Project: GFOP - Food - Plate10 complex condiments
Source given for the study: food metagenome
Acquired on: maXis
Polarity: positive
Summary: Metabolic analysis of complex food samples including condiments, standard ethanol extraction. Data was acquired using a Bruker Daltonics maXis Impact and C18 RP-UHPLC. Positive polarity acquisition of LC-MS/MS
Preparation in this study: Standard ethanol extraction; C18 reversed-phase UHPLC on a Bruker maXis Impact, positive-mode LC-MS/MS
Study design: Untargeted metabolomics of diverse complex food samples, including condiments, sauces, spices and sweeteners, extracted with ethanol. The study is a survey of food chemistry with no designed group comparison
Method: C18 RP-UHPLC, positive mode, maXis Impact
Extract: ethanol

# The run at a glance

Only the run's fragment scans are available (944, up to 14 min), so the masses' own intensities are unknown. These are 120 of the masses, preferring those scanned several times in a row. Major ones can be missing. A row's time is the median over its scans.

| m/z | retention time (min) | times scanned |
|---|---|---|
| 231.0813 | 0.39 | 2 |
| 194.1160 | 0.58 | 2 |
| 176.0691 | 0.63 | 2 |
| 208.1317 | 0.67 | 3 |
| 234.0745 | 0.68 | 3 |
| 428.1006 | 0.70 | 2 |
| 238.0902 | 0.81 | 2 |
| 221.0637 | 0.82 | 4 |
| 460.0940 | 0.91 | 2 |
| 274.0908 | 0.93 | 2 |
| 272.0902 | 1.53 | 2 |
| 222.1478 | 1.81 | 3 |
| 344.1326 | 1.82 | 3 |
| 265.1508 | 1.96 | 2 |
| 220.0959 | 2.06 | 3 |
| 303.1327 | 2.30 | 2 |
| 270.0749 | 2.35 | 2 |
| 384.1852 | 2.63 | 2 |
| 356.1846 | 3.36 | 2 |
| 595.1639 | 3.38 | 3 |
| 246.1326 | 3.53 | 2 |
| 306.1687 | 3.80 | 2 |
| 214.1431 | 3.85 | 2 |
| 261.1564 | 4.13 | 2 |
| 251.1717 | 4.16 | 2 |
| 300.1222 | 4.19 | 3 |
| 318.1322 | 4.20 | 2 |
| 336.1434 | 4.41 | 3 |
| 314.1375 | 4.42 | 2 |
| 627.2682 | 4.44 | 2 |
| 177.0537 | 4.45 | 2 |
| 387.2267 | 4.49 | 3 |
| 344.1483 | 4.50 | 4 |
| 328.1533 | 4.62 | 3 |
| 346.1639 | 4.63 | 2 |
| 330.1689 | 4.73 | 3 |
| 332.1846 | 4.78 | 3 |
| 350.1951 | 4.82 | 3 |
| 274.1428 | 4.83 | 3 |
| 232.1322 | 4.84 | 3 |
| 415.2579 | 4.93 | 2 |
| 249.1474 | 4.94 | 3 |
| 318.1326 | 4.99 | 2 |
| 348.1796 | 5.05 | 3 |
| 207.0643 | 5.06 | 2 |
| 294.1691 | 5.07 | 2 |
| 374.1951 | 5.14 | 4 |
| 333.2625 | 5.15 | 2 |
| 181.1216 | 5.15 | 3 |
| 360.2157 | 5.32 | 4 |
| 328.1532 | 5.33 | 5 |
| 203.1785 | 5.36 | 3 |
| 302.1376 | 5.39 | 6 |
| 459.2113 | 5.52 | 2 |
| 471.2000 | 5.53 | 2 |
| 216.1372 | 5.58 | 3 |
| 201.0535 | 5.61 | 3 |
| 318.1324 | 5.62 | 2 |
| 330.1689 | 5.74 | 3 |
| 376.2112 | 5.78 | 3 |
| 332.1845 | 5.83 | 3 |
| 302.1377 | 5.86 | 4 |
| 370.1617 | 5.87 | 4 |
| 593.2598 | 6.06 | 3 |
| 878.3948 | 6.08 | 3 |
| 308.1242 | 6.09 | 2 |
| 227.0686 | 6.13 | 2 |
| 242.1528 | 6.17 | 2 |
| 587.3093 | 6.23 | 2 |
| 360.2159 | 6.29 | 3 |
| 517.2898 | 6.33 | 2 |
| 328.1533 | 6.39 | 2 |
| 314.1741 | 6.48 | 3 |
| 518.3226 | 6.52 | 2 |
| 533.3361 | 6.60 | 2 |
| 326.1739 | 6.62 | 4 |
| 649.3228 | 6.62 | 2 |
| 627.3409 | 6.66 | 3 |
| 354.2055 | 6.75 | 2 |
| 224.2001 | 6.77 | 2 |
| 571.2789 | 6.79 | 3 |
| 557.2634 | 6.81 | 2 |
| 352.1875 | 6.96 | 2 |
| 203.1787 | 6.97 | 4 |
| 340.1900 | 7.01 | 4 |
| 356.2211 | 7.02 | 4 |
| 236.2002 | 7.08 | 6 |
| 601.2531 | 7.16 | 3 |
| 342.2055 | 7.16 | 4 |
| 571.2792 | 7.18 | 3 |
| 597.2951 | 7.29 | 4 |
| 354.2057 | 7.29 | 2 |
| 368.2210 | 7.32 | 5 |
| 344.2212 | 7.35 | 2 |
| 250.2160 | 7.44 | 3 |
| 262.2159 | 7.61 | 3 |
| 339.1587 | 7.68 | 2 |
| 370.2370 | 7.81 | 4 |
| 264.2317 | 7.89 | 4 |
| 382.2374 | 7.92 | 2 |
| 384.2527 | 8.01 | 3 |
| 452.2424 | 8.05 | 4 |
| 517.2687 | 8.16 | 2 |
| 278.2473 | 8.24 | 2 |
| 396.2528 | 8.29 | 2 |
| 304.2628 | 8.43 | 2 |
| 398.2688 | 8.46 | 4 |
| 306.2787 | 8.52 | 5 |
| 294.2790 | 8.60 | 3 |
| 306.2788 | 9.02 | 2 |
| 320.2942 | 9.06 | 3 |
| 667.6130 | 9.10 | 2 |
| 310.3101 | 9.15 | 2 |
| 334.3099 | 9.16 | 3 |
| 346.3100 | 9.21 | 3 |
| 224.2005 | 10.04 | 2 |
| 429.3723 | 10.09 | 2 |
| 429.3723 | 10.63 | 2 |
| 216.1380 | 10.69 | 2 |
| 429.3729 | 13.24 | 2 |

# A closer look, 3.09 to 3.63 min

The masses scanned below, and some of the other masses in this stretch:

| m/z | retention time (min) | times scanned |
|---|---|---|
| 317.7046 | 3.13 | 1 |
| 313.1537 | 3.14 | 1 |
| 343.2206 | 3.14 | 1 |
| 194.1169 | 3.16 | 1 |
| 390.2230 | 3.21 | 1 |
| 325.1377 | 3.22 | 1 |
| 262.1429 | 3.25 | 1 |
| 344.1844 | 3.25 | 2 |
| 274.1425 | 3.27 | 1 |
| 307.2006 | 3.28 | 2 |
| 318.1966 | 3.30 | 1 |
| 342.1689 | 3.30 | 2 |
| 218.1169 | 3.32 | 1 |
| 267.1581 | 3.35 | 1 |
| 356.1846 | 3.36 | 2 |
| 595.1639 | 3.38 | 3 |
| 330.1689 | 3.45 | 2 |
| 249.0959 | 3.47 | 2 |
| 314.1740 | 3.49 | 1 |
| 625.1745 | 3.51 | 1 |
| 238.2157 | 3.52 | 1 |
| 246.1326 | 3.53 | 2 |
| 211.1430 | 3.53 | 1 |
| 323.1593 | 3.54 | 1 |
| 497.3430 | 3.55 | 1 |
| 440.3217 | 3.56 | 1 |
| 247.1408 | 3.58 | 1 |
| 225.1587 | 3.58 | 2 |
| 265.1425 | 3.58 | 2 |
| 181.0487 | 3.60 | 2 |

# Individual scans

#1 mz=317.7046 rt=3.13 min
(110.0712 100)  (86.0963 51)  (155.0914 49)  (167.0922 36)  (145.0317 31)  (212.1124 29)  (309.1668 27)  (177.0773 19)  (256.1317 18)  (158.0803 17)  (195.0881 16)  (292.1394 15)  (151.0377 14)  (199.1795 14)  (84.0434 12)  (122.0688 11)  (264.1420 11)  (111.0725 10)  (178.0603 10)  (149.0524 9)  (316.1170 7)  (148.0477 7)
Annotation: Fragments with one fitting formula: 86.0963 C5H12N+, 84.0434 C4H6NO+. Possible markers: 86.0963 (leucine or isoleucine immonium).

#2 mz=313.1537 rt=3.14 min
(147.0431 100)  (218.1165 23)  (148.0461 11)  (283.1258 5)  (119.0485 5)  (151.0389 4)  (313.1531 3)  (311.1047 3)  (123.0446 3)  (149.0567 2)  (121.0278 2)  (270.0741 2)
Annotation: Ion C18H21N2O3+, likely [M+H]+ of C18H20N2O3; structure open.
Chance of each structure for C18H20N2O3 [M+H]+:
  O=C(C=Cc1ccc(O)cc1)NCCCCn1ccccc1=O (in silico): 14%
  other: 86%

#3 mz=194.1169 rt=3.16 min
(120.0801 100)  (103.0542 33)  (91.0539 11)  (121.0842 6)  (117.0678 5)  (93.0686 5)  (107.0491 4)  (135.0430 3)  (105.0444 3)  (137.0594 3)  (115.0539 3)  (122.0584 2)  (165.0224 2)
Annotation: Losses from the precursor: C3H9NO2 to 103.0542. [M+H]+ of C11H15NO2; best candidate, uncertain: Ethyl L-phenylalanate, CCOC(=O)C(N)Cc1ccccc1.
Chance of each structure for C11H15NO2 [M+H]+:
  Ethyl L-phenylalanate, CCOC(=O)C(N)Cc1ccccc1: 62%
  other: 38%

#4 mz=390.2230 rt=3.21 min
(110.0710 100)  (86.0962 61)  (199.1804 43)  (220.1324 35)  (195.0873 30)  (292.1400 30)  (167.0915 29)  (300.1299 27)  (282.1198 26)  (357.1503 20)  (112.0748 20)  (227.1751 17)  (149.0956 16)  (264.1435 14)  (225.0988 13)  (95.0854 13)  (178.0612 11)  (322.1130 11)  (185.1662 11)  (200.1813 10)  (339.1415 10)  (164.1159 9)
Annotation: Fragments with one fitting formula: 149.0956 C10H13O+, 95.0854 C7H11+, 86.0962 C5H12N+. Possible markers: 86.0962 (leucine or isoleucine immonium).

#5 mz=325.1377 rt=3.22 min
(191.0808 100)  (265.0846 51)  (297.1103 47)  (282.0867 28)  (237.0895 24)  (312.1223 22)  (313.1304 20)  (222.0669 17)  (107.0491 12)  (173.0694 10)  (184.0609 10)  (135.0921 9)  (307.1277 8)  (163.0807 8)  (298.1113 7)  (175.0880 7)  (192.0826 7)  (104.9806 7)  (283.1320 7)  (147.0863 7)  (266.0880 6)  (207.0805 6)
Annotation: Reads as calcium adduct ion (CaC15H27NO2S+).

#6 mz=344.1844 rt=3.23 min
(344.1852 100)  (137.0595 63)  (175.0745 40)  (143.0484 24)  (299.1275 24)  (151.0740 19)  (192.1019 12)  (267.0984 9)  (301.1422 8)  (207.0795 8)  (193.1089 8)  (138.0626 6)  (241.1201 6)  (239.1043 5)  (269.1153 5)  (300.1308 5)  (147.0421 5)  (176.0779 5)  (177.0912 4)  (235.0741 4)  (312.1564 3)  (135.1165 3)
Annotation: Losses from the precursor: C2H7N to 299.1275. Ion C20H26NO4+, likely [M]+ of C20H26NO4; structure open.
Chance of each structure for C20H26NO4 [M]+:
  COc1cc(CC2c3cc(O)c(OC)cc3CC[N+]2(C)C)ccc1O: 6%
  Tembetarine, COc1ccc(CC2c3cc(O)c(OC)cc3CC[N+]2(C)C)cc1O: 5%
  COc1ccc(CC2c3cc(OC)c(O)cc3CC[N+]2(C)C)cc1O: 4%
  other: 85%

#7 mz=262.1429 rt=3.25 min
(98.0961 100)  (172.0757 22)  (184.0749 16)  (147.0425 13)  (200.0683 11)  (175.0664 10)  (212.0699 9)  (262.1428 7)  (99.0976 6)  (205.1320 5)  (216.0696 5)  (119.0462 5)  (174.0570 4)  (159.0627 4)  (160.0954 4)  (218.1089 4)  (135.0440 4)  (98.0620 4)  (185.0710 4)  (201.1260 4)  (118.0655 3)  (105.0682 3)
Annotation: Ion C15H20NO3+, likely [M+H]+ of C15H19NO3; structure open.
Chance of each structure for C15H19NO3 [M+H]+:
  Safrole II, O=C(CCN1CCCCC1)c1ccc2c(c1)OCO2: 13%
  other: 87%

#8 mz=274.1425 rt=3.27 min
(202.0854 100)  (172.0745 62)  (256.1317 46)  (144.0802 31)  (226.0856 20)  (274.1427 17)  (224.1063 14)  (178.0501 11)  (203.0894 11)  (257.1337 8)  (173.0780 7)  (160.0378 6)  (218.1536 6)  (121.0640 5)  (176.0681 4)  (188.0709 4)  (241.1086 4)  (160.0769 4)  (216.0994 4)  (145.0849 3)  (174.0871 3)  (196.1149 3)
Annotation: Ion C16H20NO3+, likely [M+H]+ of C16H19NO3; structure open.
Chance of each structure:
  COc1c(CC2OC2(C)C)c(=O)n(C)c2ccccc12 as [M+H]+: 14%
  Edulinine, COc1c(CC(O)C(C)(C)O)c(=O)n(C)c2ccccc12 as [M+H-H2O]+: 11%
  Orijanone, COc1c(CC(=O)C(C)C)c(=O)n(C)c2ccccc12 as [M+H]+: 11%
  COc1c2c(nc3c(C)cccc13)OC(C(C)(C)O)C2 as [M+H]+ (in silico): 6%
  other: 58%

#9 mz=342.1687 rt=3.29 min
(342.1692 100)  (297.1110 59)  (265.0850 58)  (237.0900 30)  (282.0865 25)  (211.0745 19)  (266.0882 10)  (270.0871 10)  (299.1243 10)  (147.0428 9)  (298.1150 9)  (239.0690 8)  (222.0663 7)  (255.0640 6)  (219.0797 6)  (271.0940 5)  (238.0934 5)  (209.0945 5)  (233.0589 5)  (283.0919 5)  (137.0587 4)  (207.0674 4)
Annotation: Losses from the precursor: C2H7N to 297.1110. Ion formula C20H24NO4+; adduct and structure open. Likely class: Aporphines.

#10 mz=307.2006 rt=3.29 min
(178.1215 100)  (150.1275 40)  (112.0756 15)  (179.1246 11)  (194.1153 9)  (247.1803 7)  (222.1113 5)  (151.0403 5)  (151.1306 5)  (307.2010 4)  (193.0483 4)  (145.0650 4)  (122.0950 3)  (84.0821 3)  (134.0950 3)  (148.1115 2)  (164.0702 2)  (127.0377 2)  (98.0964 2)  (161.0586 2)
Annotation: Ion formula probably C17H27N2O3+.

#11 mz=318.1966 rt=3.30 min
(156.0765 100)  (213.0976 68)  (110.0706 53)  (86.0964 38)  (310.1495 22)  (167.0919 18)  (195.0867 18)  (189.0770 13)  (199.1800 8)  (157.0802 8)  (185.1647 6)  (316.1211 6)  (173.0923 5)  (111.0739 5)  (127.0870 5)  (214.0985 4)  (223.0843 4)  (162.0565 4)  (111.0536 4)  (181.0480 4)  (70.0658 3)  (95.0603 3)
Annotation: Fragments with one fitting formula: 110.0706 C5H8N3+, 86.0964 C5H12N+. Possible markers: 110.0706 (histidine immonium), 86.0964 (leucine or isoleucine immonium).

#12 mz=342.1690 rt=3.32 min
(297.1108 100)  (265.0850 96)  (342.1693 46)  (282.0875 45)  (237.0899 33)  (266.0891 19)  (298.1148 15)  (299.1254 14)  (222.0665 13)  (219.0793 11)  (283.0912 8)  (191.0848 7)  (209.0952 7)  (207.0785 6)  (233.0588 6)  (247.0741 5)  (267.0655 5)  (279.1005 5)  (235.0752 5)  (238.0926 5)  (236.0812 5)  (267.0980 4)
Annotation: Losses from the precursor: C2H7N to 297.1108. Ion formula C20H24NO4+; adduct and structure open.

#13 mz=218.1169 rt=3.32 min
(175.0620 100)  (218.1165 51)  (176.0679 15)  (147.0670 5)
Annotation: Ion formula C13H16NO2+; adduct and structure open.
Chance of each structure for C13H17NO3 [M+H-H2O]+:
  3-(4-hydroxy-3-methoxyphenyl)-N-propylprop-2-enamide, CCCNC(=O)C=Cc1ccc(O)c(OC)c1: 22%
  other: 78%

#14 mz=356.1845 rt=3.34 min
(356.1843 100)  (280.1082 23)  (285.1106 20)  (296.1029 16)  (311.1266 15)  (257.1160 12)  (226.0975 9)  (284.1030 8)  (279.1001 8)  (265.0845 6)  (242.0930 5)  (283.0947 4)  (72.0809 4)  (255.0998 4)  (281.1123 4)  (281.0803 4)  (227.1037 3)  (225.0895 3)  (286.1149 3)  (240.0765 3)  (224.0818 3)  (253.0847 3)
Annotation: Ion formula C21H26NO4+; adduct and structure open.

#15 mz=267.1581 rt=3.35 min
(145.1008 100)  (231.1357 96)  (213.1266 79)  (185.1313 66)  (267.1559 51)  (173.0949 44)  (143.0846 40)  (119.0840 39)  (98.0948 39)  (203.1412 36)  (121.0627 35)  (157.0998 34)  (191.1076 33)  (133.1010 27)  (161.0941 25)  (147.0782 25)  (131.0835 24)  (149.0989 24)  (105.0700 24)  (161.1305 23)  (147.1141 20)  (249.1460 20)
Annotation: Losses from the precursor: 2 H2O to 231.1357, 3 H2O to 213.1266, CH2O2 + H2O to 203.1412. Fragments with one fitting formula: 145.1008 C11H13+, 133.1010 C10H13+, 105.0700 C8H9+.

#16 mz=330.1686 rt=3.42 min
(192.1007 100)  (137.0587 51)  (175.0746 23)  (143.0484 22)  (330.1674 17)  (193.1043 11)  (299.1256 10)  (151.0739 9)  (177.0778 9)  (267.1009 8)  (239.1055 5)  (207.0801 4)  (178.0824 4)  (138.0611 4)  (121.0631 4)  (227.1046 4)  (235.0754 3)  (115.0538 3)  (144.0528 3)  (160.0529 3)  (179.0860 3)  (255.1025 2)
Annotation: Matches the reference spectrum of Reticuline. Formula C19H23NO4, ion [M+H]+, structure COc1ccc(CC2c3cc(O)c(OC)cc3CCN2C)cc1O.

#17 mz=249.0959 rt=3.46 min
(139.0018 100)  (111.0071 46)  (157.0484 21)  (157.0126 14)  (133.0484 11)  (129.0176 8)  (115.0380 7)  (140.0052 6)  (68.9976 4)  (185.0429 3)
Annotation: Ion C10H17O7+, likely [M+H]+ of C10H16O7; structure open. Much of the strong signal is not assigned to this ion.

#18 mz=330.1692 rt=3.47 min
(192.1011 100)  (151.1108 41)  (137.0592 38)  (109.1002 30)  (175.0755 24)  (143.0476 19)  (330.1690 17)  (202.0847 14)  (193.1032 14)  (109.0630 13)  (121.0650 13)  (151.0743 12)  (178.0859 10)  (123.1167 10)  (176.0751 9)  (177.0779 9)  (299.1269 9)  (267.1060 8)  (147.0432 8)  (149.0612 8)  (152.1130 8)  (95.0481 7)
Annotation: [M+H]+ of C19H23NO4; best candidate, uncertain: Reticuline, COc1ccc(CC2c3cc(O)c(OC)cc3CCN2C)cc1O.
Chance of each structure for C19H23NO4 [M+H]+:
  Reticuline, COc1ccc(CC2c3cc(O)c(OC)cc3CCN2C)cc1O: 66%
  COc1ccc(CC2c3cc(OC)c(O)cc3CCN2C)cc1O: 9%
  COc1ccc(CC2c3c(ccc(OC)c3O)CCN2C)cc1O: 6%
  COc1cc(CC2c3cc(O)c(OC)cc3CCN2C)ccc1O: 5%
  COc1ccc(CC2CN(C)Cc3cc(OC)c(O)cc32)cc1O: 3%
  other: 11%

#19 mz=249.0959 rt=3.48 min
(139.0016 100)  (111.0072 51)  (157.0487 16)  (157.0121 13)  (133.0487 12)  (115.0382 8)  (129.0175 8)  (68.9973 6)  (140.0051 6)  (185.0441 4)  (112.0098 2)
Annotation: Ion C10H17O7+, likely [M+H]+ of C10H16O7; structure open. Much of the strong signal is not assigned to this ion.

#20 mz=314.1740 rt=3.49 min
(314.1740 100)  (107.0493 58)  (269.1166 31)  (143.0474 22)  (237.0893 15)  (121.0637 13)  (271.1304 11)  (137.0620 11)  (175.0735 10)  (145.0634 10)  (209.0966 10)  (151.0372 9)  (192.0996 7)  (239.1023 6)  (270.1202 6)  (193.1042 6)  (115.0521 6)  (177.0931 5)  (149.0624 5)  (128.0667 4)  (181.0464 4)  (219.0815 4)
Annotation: Losses from the precursor: C2H7N to 269.1166. Fragments with one fitting formula: 107.0493 C7H7O+.

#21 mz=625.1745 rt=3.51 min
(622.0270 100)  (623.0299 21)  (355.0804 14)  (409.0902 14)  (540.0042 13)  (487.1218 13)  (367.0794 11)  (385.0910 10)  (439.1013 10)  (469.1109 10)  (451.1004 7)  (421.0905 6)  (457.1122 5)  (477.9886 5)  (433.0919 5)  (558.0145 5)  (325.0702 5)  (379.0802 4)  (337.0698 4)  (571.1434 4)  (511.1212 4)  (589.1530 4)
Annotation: Ion formula C28H33O16+; adduct and structure open. Much of the strong signal is not assigned to this ion.

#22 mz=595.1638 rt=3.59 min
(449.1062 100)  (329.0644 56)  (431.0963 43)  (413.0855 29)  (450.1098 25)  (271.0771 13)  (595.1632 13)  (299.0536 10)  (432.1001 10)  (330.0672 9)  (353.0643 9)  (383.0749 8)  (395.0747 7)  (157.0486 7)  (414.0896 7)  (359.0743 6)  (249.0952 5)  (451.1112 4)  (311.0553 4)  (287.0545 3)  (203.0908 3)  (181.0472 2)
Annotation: Ion formula C27H31O15+; adduct and structure open.

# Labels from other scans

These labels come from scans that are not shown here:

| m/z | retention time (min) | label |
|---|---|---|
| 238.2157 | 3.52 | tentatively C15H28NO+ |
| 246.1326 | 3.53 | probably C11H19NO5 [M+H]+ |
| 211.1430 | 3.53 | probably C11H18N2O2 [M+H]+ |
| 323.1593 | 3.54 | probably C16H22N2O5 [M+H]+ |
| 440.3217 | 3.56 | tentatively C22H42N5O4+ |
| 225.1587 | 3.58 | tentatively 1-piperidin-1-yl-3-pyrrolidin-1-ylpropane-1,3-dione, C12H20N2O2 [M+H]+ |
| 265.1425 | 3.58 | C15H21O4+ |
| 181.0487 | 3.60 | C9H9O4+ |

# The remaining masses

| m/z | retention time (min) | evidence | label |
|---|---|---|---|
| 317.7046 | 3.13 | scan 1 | unassigned |
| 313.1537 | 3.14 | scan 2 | probably C18H20N2O3 [M+H]+ |
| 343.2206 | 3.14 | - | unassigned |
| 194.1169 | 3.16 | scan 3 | tentatively Ethyl L-phenylalanate, C11H15NO2 [M+H]+ |
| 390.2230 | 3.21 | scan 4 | unassigned |
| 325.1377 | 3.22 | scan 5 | probably a calcium adduct ion |
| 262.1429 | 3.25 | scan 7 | probably C15H19NO3 [M+H]+ |
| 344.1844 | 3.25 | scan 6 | probably C20H26NO4 [M]+ |
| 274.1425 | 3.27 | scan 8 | probably C16H19NO3 [M+H]+ |
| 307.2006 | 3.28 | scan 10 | tentatively C17H27N2O3+ |
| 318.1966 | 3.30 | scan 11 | unassigned |
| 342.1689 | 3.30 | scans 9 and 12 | C20H24NO4+ |
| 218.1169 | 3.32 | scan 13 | C13H16NO2+ |
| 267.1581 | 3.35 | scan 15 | unassigned |
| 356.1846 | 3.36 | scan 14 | C21H26NO4+ |
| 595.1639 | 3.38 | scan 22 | C27H31O15+ |
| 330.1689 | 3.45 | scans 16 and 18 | putatively Reticuline, C19H23NO4 [M+H]+ |
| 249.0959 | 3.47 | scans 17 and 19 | probably C10H16O7 [M+H]+ (the spectrum may be mixed) |
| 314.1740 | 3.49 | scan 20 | unassigned |
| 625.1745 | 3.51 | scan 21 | probably C28H33O16+ (the spectrum may be mixed) |
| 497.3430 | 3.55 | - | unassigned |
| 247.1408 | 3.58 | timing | probably [M+Na]+ of the molecule that gives 225.1587 (C12H20N2O2) |

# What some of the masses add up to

- At 3.58 min, 2 masses probably come from one molecule, tentatively 1-piperidin-1-yl-3-pyrrolidin-1-ylpropane-1,3-dione (C12H20N2O2): 225.1587 [M+H]+ and 247.1408 [M+Na]+.